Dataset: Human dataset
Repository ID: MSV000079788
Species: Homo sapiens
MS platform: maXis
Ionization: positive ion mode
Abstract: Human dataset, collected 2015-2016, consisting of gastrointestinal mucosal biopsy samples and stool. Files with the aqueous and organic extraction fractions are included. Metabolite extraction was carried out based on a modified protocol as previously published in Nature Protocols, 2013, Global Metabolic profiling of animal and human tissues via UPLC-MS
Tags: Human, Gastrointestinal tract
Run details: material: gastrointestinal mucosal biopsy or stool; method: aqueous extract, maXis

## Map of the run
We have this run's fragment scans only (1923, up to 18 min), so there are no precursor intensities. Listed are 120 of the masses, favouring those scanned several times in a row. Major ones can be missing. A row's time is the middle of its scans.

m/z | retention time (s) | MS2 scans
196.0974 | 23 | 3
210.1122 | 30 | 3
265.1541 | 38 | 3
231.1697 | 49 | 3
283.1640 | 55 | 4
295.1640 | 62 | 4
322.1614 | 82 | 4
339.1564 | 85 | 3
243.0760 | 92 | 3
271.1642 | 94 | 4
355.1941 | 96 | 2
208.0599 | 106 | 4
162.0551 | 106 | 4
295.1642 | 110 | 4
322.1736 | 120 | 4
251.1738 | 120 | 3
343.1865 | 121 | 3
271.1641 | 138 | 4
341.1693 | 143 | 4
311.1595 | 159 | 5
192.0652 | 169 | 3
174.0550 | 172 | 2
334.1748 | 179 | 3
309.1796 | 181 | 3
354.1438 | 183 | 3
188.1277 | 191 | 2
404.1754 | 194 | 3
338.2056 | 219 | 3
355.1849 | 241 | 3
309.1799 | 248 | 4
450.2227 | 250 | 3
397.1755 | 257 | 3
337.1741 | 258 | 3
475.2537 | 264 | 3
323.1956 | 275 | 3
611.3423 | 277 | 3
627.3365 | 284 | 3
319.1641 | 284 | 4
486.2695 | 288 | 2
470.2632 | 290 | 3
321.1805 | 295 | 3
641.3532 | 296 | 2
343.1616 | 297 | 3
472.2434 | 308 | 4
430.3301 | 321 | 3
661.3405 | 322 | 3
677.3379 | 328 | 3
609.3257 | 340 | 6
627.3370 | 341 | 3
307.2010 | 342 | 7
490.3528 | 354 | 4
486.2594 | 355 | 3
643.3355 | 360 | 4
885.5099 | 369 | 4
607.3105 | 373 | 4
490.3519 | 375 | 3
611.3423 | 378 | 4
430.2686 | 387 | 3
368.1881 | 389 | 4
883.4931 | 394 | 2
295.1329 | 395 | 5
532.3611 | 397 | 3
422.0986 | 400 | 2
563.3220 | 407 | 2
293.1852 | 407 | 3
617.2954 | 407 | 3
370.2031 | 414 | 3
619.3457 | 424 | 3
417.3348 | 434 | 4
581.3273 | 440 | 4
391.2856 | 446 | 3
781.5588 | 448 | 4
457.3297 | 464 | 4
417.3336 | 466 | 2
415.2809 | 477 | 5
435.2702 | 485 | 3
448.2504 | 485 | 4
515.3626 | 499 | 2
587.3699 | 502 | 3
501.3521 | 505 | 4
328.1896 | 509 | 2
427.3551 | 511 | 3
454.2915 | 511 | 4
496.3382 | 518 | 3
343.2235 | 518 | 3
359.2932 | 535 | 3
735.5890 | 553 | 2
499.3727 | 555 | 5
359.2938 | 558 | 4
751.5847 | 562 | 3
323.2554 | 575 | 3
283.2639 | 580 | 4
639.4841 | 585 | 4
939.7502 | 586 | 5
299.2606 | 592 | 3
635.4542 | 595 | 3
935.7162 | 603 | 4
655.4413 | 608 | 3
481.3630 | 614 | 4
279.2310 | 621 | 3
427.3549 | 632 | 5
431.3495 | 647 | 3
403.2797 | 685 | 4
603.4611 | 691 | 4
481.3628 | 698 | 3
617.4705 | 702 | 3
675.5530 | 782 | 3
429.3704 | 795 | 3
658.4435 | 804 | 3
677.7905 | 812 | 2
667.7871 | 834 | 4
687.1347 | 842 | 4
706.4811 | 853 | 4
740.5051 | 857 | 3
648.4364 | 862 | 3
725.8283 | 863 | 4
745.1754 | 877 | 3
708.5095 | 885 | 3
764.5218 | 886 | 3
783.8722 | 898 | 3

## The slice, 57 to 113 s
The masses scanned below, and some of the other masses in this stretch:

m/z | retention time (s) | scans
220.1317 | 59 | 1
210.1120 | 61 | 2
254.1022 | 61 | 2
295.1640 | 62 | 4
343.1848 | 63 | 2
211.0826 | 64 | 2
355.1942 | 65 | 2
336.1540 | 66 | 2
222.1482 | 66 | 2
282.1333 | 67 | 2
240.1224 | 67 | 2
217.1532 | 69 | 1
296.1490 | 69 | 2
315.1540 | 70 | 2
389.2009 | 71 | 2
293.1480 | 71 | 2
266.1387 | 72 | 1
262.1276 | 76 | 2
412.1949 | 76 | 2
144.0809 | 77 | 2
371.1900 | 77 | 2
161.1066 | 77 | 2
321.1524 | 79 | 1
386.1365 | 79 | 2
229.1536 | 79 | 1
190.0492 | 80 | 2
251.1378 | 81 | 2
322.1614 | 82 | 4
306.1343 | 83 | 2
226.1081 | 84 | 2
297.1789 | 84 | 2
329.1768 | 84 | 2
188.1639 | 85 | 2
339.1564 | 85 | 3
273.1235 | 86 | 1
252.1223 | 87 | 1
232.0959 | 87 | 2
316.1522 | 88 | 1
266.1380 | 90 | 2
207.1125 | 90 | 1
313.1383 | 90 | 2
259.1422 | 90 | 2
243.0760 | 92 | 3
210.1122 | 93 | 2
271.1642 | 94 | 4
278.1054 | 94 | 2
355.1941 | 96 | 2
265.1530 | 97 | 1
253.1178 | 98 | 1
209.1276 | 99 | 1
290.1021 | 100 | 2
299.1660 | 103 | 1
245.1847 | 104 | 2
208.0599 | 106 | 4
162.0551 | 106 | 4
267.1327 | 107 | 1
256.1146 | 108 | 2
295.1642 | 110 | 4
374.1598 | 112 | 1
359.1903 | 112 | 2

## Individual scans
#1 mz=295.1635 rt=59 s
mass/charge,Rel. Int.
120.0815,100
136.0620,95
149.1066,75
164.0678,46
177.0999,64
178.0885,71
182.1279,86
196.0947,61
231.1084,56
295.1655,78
Ion formula probably C15H23N2O4+. A better scan would help confirm this.

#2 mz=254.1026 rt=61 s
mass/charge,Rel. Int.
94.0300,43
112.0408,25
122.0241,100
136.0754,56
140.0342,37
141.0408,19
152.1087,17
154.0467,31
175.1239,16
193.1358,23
Ion formula C12H16NO5+; adduct and structure open. A better scan would help confirm this.

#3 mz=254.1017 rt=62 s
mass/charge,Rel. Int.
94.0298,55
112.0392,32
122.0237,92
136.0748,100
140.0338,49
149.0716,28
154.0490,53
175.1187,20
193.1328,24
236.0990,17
Ion C12H16NO5+, likely [M+H]+ of C12H15NO5; structure open.
Peak formulas, by exact mass:
  112.0392 = C5H6NO2+
  122.0237 = C6H4NO2+
  136.0748 = C8H10NO+
  140.0338 = C6H6NO3+
  154.0490 = C7H8NO3+
Candidates for C12H15NO5 [M+H]+, with the chance of each:
  5-(1-ethoxy-1-oxobutan-2-yl)oxypyridine-2-carboxylic acid, CCOC(=O)C(CC)Oc1ccc(C(=O)O)nc1 (14%)
  CCOC(=O)C(C)Oc1cccnc1C(=O)OC (4%)
  not listed (82%)

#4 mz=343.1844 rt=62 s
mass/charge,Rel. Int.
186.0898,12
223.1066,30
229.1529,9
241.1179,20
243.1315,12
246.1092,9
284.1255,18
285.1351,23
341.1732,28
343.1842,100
No annotation.

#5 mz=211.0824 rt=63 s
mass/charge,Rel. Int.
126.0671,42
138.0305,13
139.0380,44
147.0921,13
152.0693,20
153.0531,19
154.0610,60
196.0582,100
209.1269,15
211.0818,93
Ion formula C8H11N4O3+; adduct and structure open. Likely class: Imidazopyrimidines.
Peak formulas, by exact mass:
  138.0305 = C5H4N3O2+ (loss of C3H7NO)
  152.0693 = C6H8N4O+•
  153.0531 = C6H7N3O2+•
  154.0610 = C6H8N3O2+ (loss of C2H3NO)
  196.0582 = C7H8N4O3+•
  211.0818 = C8H11N4O3+ precursor

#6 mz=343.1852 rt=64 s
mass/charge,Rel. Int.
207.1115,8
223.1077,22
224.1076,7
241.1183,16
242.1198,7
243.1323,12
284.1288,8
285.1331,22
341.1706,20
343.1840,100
Ion formula probably C16H27N2O6+.
Peak formulas, by exact mass:
  207.1115 = C11H15N2O2+
  223.1077 = C11H15N2O3+
  224.1076 = C15H14NO+
  241.1183 = C11H17N2O4+
  243.1323 = C11H19N2O4+
  285.1331 = C14H21O6+ (loss of C2H6N2)
  343.1840 = C16H27N2O6+ precursor

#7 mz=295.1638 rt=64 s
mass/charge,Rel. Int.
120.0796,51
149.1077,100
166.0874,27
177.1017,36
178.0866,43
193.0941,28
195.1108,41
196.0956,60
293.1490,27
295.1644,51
Ion C15H23N2O4+, likely [M+H]+ of C15H22N2O4; structure open. A better scan would help confirm this.
Peak formulas, by exact mass:
  149.1077 = C9H13N2+
  177.1017 = C10H13N2O+
  178.0866 = C10H12NO2+
  196.0956 = C10H14NO3+ (loss of C5H9NO)
  295.1644 = C15H23N2O4+ precursor

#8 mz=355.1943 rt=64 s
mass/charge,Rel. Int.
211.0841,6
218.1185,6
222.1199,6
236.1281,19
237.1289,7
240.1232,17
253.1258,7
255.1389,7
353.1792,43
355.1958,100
Unassigned.

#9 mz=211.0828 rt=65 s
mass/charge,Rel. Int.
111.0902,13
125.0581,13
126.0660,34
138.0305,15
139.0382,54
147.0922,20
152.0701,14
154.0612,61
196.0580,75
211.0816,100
Ion formula C8H11N4O3+; adduct and structure open.
Peak formulas, by exact mass:
  125.0581 = C5H7N3O+•
  126.0660 = C5H8N3O+ (loss of C3H3NO2)
  138.0305 = C5H4N3O2+ (loss of C3H7NO)
  154.0612 = C6H8N3O2+ (loss of C2H3NO)
  196.0580 = C7H8N4O3+•
  211.0816 = C8H11N4O3+ precursor

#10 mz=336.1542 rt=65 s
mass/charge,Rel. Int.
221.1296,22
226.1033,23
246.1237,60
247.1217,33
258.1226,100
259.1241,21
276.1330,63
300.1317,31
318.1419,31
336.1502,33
Ion C16H22N3O5+, likely [M+H]+ of C16H21N3O5; structure open.
Peak formulas, by exact mass:
  221.1296 = C12H17N2O2+
  246.1237 = C13H16N3O2+ (loss of C3H6O3)
  258.1226 = C14H16N3O2+ (loss of C2H6O3)
  276.1330 = C14H18N3O3+ (loss of C2H4O2)

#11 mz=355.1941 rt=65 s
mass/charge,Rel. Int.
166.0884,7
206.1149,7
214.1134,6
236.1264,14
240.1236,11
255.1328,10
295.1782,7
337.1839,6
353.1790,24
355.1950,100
Mass differences fit H2O to 337.1839.

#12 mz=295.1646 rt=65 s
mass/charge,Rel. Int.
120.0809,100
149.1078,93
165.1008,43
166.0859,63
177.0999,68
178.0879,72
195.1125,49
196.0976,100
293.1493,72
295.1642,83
Ion C15H23N2O4+, likely [M+H]+ of C15H22N2O4; structure open. A better scan would help confirm this.
Peak formulas, by exact mass:
  120.0809 = C8H10N+
  149.1078 = C9H13N2+
  166.0859 = C9H12NO2+
  195.1125 = C10H15N2O2+
  196.0976 = C10H14NO3+ (loss of C5H9NO)
  295.1642 = C15H23N2O4+ precursor

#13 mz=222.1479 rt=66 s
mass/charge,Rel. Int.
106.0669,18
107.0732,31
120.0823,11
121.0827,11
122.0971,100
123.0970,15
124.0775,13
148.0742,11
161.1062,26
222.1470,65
Ion formula C13H20NO2+; adduct and structure open.

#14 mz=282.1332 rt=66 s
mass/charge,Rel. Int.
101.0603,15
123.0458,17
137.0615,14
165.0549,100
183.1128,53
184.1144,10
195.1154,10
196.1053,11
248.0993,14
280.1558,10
Ion formula C14H20NO5+; adduct and structure open.

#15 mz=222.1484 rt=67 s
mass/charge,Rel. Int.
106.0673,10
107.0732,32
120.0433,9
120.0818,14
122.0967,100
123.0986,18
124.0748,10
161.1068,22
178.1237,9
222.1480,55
Ion formula C13H20NO2+; adduct and structure open.
Peak formulas, by exact mass:
  107.0732 = C7H9N+•
  120.0433 = C7H6NO+
  122.0967 = C8H12N+
  124.0748 = C7H10NO+ (loss of C6H10O)
  178.1237 = C11H16NO+ (loss of C2H4O)
  222.1480 = C13H20NO2+ precursor

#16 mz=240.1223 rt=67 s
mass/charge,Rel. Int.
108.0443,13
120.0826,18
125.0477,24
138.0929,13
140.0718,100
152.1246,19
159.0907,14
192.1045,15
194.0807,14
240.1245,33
Ion C12H18NO4+, likely [M+H]+ of C12H17NO4; structure open.

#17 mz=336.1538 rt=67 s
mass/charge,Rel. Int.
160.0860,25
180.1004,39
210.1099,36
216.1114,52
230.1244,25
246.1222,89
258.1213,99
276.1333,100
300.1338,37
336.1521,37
Ion C16H22N3O5+, likely [M+H]+ of C16H21N3O5; structure open.
Peak formulas, by exact mass:
  160.0860 = C9H10N3+
  246.1222 = C13H16N3O2+ (loss of C3H6O3)
  258.1213 = C11H18N2O5+•
  276.1333 = C14H18N3O3+ (loss of C2H4O2)
  300.1338 = C16H18N3O3+ (loss of 2 H2O)
  336.1521 = C16H22N3O5+ precursor

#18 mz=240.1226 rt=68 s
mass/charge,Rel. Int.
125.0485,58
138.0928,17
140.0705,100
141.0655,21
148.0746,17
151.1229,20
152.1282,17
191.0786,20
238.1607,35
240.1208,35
Ion formula probably C12H18NO4+.

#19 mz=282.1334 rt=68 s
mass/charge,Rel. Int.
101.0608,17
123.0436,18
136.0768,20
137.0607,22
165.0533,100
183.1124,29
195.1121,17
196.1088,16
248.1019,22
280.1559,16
Ion formula C14H20NO5+; adduct and structure open. A better scan would help confirm this.

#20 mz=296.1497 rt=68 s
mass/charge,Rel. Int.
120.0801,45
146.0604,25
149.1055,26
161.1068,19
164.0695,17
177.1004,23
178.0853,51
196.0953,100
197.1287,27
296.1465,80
Small ions: 161.1068 C10H13N2+, 120.0801 C8H10N+. Commonly read as 120.0801 (phenylalanine immonium), though other structures fit.

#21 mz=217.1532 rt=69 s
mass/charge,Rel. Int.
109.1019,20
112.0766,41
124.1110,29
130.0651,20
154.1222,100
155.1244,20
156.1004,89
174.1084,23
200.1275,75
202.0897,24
Ion formula probably C10H21N2O3+.

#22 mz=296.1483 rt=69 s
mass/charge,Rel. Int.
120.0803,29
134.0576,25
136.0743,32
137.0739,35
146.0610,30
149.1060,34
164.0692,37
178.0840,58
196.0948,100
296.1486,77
Ion formula probably C15H22NO5+. A better scan would help confirm this.

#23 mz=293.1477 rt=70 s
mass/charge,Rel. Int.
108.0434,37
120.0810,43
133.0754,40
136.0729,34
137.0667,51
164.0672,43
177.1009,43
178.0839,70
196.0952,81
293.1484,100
Ion formula probably C15H21N2O4+. A better scan would help confirm this.

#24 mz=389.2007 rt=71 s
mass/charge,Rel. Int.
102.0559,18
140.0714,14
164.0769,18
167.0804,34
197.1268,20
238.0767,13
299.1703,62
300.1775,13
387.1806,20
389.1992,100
Small ions: 140.0714 C7H10NO2+, 102.0559 C4H8NO2+.

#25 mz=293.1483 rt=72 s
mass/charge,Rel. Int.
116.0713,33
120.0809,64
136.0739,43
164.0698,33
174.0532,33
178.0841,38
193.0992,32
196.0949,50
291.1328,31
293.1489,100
Ion formula probably C15H21N2O4+. A better scan would help confirm this.

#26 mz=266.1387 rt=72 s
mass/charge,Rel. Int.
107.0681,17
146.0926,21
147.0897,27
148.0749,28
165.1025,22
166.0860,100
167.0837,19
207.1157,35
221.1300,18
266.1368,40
Ion formula probably C14H20NO4+. A better scan would help confirm this. Some main peaks are unassigned, so the spectrum may be mixed.

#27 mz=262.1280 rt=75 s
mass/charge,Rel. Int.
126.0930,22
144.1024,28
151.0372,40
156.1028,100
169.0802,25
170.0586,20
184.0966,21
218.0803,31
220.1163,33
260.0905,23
Small ions: 144.1024 C7H14NO2+.

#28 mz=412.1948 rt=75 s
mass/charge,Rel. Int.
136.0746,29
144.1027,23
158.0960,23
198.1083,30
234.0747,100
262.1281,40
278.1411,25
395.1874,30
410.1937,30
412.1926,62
Small ions: 158.0960 C11H12N+, 144.1027 C7H14NO2+.

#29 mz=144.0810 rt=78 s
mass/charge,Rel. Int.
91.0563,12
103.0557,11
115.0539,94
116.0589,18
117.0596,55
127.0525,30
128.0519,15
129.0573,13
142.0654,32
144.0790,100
Small ions: 142.0654 C10H8N+, 115.0539 C9H7+.

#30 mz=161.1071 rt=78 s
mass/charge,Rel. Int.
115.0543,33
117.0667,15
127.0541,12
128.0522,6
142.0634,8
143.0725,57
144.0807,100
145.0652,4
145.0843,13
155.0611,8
[M+H]+ of C10H12N2, probably Tryptamine, NCCc1c[nH]c2ccccc12.
Peak formulas, by exact mass:
  115.0543 = C9H7+ (loss of CH6N2)
  143.0725 = C10H9N+•
  144.0807 = C10H10N+ (loss of NH3)
Candidates for C10H12N2 [M+H]+, with the chance of each:
  Tryptamine, NCCc1c[nH]c2ccccc12 (83%)
  not listed (17%)

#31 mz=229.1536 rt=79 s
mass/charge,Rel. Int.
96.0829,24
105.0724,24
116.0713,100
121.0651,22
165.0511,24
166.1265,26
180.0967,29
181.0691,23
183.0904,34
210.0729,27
Ion formula probably C11H21N2O3+. This spectrum alone may not be enough to confirm it. Some main peaks are unassigned, so the spectrum may be mixed.

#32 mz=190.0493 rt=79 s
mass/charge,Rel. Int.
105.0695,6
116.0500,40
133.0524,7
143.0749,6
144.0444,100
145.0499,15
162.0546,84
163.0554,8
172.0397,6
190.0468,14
[M+H]+ of C10H7NO3, probably Kynurenic acid, O=C(O)c1cc(=O)c2ccccc2[nH]1.
Peak formulas, by exact mass:
  116.0500 = C8H6N+ (loss of C2H2O3)
  144.0444 = C9H6NO+ (loss of CH2O2)
  162.0546 = C9H8NO2+ (loss of CO)
  172.0397 = C10H6NO2+ (loss of H2O)
Candidates for C10H7NO3 [M+H]+, with the chance of each:
  Kynurenic acid, O=C(O)c1cc(=O)c2ccccc2[nH]1 (84%)
  not listed (16%)

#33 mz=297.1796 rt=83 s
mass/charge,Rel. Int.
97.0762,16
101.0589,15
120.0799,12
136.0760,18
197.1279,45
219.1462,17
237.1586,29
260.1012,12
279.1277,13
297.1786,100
Ion formula probably C15H25N2O4+.
Peak formulas, by exact mass:
  97.0762 = C5H9N2+
  101.0589 = C5H9O2+
  120.0799 = C8H10N+
  136.0760 = C8H10NO+
  197.1279 = C10H17N2O2+
  237.1586 = C13H21N2O2+ (loss of C2H4O2)
  297.1786 = C15H25N2O4+ precursor

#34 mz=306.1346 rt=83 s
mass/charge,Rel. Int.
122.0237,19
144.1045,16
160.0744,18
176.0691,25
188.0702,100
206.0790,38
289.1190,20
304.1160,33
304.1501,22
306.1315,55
Ion formula probably C16H20NO5+. A better scan would help confirm this.

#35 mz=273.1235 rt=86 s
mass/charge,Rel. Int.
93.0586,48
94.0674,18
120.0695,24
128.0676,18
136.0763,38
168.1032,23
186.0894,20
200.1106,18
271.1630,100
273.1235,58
Small ions: 136.0763 C8H10NO+. Commonly read as 136.0763 (tyrosine immonium), though other structures fit.

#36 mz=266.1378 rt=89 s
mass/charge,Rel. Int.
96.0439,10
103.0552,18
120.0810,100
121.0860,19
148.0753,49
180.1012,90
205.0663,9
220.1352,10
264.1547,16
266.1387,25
Ion formula C14H20NO4+; adduct and structure open.
Peak formulas, by exact mass:
  96.0439 = C5H6NO+
  103.0552 = C8H7+
  120.0810 = C8H10N+
  148.0753 = C9H10NO+
  180.1012 = C10H14NO2+ (loss of C4H6O2)
  266.1387 = C14H20NO4+ precursor

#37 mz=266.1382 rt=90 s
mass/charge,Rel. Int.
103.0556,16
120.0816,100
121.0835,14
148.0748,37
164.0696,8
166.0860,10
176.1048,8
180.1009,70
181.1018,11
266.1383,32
Ion formula C14H20NO4+; adduct and structure open.
Peak formulas, by exact mass:
  120.0816 = C8H10N+
  148.0748 = C9H10NO+
  164.0696 = C9H10NO2+
  166.0860 = C9H12NO2+
  180.1009 = C10H14NO2+ (loss of C4H6O2)
  266.1383 = C14H20NO4+ precursor

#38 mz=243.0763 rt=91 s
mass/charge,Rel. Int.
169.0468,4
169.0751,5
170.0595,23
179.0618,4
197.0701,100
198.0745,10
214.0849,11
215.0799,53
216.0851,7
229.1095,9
Ion C13H11N2O3+, likely [M+H]+ of C13H10N2O3; structure open.
Peak formulas, by exact mass:
  169.0751 = C11H9N2+ (loss of C2H2O3)
  170.0595 = C11H8NO+ (loss of C2H3NO2)
  197.0701 = C12H9N2O+ (loss of CH2O2)
  215.0799 = C12H11N2O2+ (loss of CO)
Candidates for C13H10N2O3 [M+H]+, with the chance of each:
  Cc1nc(C(=O)O)cc2c1[nH]c1ccc(O)cc12 (in silico) (8%)
  5-(6-hydroxy-1H-indol-3-yl)-1H-pyrrole-2-carboxylic acid, O=C(O)c1ccc(-c2c[nH]c3cc(O)ccc23)[nH]1 (4%)
  Cc1nc(C(=O)O)cc2c1[nH]c1cc(O)ccc12 (in silico) (3%)
  5-(4-hydroxy-1H-indol-3-yl)-1H-pyrrole-2-carboxylic acid, O=C(O)c1ccc(-c2c[nH]c3cccc(O)c23)[nH]1 (3%)
  not listed (82%)

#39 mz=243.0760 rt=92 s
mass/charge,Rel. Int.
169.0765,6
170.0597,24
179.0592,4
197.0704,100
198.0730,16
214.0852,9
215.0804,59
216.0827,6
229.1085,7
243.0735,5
Ion C13H11N2O3+, likely [M+H]+ of C13H10N2O3; structure open.
Peak formulas, by exact mass:
  169.0765 = C11H9N2+ (loss of C2H2O3)
  170.0597 = C11H8NO+ (loss of C2H3NO2)
  179.0592 = C12H7N2+ (loss of CH2O2 + H2O)
  197.0704 = C12H9N2O+ (loss of CH2O2)
  215.0804 = C12H11N2O2+ (loss of CO)
  243.0735 = C13H11N2O3+ precursor
Candidates for C13H10N2O3 [M+H]+, with the chance of each:
  Cc1nc(C(=O)O)cc2c1[nH]c1ccc(O)cc12 (in silico) (8%)
  5-(6-hydroxy-1H-indol-3-yl)-1H-pyrrole-2-carboxylic acid, O=C(O)c1ccc(-c2c[nH]c3cc(O)ccc23)[nH]1 (4%)
  Cc1nc(C(=O)O)cc2c1[nH]c1cc(O)ccc12 (in silico) (3%)
  5-(4-hydroxy-1H-indol-3-yl)-1H-pyrrole-2-carboxylic acid, O=C(O)c1ccc(-c2c[nH]c3cccc(O)c23)[nH]1 (3%)
  not listed (82%)

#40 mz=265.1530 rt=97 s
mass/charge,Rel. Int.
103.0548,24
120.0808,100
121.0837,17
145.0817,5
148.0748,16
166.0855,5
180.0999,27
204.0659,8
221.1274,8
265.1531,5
Ion C14H21N2O3+, likely [M+H]+ of C14H20N2O3; structure open. Likely class: Carboxylic acids and derivatives.
Peak formulas, by exact mass:
  103.0548 = C8H7+
  120.0808 = C8H10N+
  148.0748 = C9H10NO+
  166.0855 = C9H12NO2+ (loss of C5H9NO)
  221.1274 = C12H17N2O2+ (loss of C2H4O)
  265.1531 = C14H21N2O3+ precursor

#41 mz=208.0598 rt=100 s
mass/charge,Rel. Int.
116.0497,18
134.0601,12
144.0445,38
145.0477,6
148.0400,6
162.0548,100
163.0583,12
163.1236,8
Ion C10H10NO4+, likely [M+H]+ of C10H9NO4; structure open. Likely class: Indoles and derivatives.
Peak formulas, by exact mass:
  116.0497 = C8H6N+ (loss of C2H4O4)
  134.0601 = C8H8NO+ (loss of C2H2O3)
  144.0445 = C9H6NO+ (loss of CH2O2 + H2O)
  148.0400 = C8H6NO2+ (loss of C2H4O2)
  162.0548 = C9H8NO2+ (loss of CH2O2)
Candidates for C10H9NO4 [M+H]+, with the chance of each:
  2-(7-hydroxy-2-oxo-1,3-dihydroindol-3-yl)acetic acid, O=C(O)CC1C(=O)Nc2c(O)cccc21 (14%)
  2-(6-hydroxy-2-oxo-1,3-dihydroindol-3-yl)acetic acid, O=C(O)CC1C(=O)Nc2cc(O)ccc21 (5%)
  2-(5-hydroxy-2-oxo-1,3-dihydroindol-3-yl)acetic acid, O=C(O)CC1C(=O)Nc2ccc(O)cc21 (in silico) (3%)
  not listed (78%)

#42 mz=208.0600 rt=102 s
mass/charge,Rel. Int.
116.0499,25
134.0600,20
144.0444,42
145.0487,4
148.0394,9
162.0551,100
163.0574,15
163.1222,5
Ion C10H10NO4+, likely [M+H]+ of C10H9NO4; structure open.
Peak formulas, by exact mass:
  116.0499 = C8H6N+ (loss of C2H4O4)
  134.0600 = C8H8NO+ (loss of C2H2O3)
  144.0444 = C9H6NO+ (loss of CH2O2 + H2O)
  148.0394 = C8H6NO2+ (loss of C2H4O2)
  162.0551 = C9H8NO2+ (loss of CH2O2)
Candidates for C10H9NO4 [M+H]+, with the chance of each:
  2-(7-hydroxy-2-oxo-1,3-dihydroindol-3-yl)acetic acid, O=C(O)CC1C(=O)Nc2c(O)cccc21 (14%)
  2-(6-hydroxy-2-oxo-1,3-dihydroindol-3-yl)acetic acid, O=C(O)CC1C(=O)Nc2cc(O)ccc21 (5%)
  2-(5-hydroxy-2-oxo-1,3-dihydroindol-3-yl)acetic acid, O=C(O)CC1C(=O)Nc2ccc(O)cc21 (in silico) (3%)
  not listed (78%)

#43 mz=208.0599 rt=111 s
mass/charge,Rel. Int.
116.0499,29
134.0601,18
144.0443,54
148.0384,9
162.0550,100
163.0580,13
Ion C10H10NO4+, likely [M+H]+ of C10H9NO4; structure open.
Peak formulas, by exact mass:
  116.0499 = C8H6N+ (loss of C2H4O4)
  134.0601 = C8H8NO+ (loss of C2H2O3)
  144.0443 = C9H6NO+ (loss of CH2O2 + H2O)
  148.0384 = C8H6NO2+ (loss of C2H4O2)
  162.0550 = C9H8NO2+ (loss of CH2O2)
Candidates for C10H9NO4 [M+H]+, with the chance of each:
  2-(7-hydroxy-2-oxo-1,3-dihydroindol-3-yl)acetic acid, O=C(O)CC1C(=O)Nc2c(O)cccc21 (14%)
  2-(6-hydroxy-2-oxo-1,3-dihydroindol-3-yl)acetic acid, O=C(O)CC1C(=O)Nc2cc(O)ccc21 (5%)
  2-(5-hydroxy-2-oxo-1,3-dihydroindol-3-yl)acetic acid, O=C(O)CC1C(=O)Nc2ccc(O)cc21 (in silico) (3%)
  not listed (78%)

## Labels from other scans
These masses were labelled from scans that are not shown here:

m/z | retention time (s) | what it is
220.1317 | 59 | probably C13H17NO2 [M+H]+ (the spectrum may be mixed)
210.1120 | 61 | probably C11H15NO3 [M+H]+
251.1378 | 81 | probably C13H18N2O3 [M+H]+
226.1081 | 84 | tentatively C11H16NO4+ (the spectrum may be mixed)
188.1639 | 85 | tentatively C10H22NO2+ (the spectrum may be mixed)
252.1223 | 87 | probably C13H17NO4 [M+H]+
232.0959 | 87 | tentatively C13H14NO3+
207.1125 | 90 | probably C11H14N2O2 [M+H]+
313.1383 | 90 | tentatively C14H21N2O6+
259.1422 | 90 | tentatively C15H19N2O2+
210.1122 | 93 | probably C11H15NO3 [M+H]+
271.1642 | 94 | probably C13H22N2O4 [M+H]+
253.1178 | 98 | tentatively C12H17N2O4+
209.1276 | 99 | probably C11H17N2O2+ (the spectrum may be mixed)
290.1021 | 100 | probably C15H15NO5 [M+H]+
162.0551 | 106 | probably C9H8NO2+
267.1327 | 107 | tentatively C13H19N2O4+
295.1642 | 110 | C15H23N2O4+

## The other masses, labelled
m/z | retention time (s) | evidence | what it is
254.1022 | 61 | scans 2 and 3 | probably C12H15NO5 [M+H]+
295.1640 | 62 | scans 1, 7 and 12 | probably C15H22N2O4 [M+H]+
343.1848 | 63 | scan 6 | tentatively C16H27N2O6+
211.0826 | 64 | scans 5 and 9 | C8H11N4O3+
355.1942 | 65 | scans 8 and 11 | unknown
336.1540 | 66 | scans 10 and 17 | probably C16H21N3O5 [M+H]+
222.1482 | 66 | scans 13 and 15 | probably C13H20NO2+
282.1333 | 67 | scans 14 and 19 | probably C14H20NO5+
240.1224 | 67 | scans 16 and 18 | probably C12H17NO4 [M+H]+
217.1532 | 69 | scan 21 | tentatively C10H21N2O3+
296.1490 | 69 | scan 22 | tentatively C15H22NO5+
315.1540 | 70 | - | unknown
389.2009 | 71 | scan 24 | unknown
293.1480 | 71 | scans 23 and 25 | tentatively C15H21N2O4+
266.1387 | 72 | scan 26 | tentatively C14H20NO4+ (the spectrum may be mixed)
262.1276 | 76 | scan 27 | unknown
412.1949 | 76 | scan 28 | unknown
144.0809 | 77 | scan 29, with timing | probably [M+H-NH3]+ of the molecule that gives 161.1066 (likely Tryptamine)
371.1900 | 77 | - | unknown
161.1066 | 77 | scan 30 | likely Tryptamine, C10H12N2 [M+H]+
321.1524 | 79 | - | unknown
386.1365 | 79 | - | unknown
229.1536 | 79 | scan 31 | tentatively C11H21N2O3+ (the spectrum may be mixed)
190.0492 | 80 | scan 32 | likely Kynurenic acid, C10H7NO3 [M+H]+
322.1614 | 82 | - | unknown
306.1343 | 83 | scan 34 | tentatively C16H20NO5+
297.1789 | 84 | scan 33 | tentatively C15H25N2O4+
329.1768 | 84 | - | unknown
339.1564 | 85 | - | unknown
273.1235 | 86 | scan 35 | unknown
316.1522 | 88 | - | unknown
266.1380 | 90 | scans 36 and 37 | C14H20NO4+
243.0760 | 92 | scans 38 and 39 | probably C13H10N2O3 [M+H]+
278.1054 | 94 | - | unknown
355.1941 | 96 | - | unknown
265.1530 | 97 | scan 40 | probably C14H20N2O3 [M+H]+
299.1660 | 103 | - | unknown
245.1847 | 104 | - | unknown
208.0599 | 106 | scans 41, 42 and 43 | probably C10H9NO4 [M+H]+
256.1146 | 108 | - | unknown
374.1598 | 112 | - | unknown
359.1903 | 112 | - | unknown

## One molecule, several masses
- At 77 s, 2 masses probably come from one molecule, likely Tryptamine (C10H12N2): 161.1066 [M+H]+ and 144.0809 [M+H-NH3]+.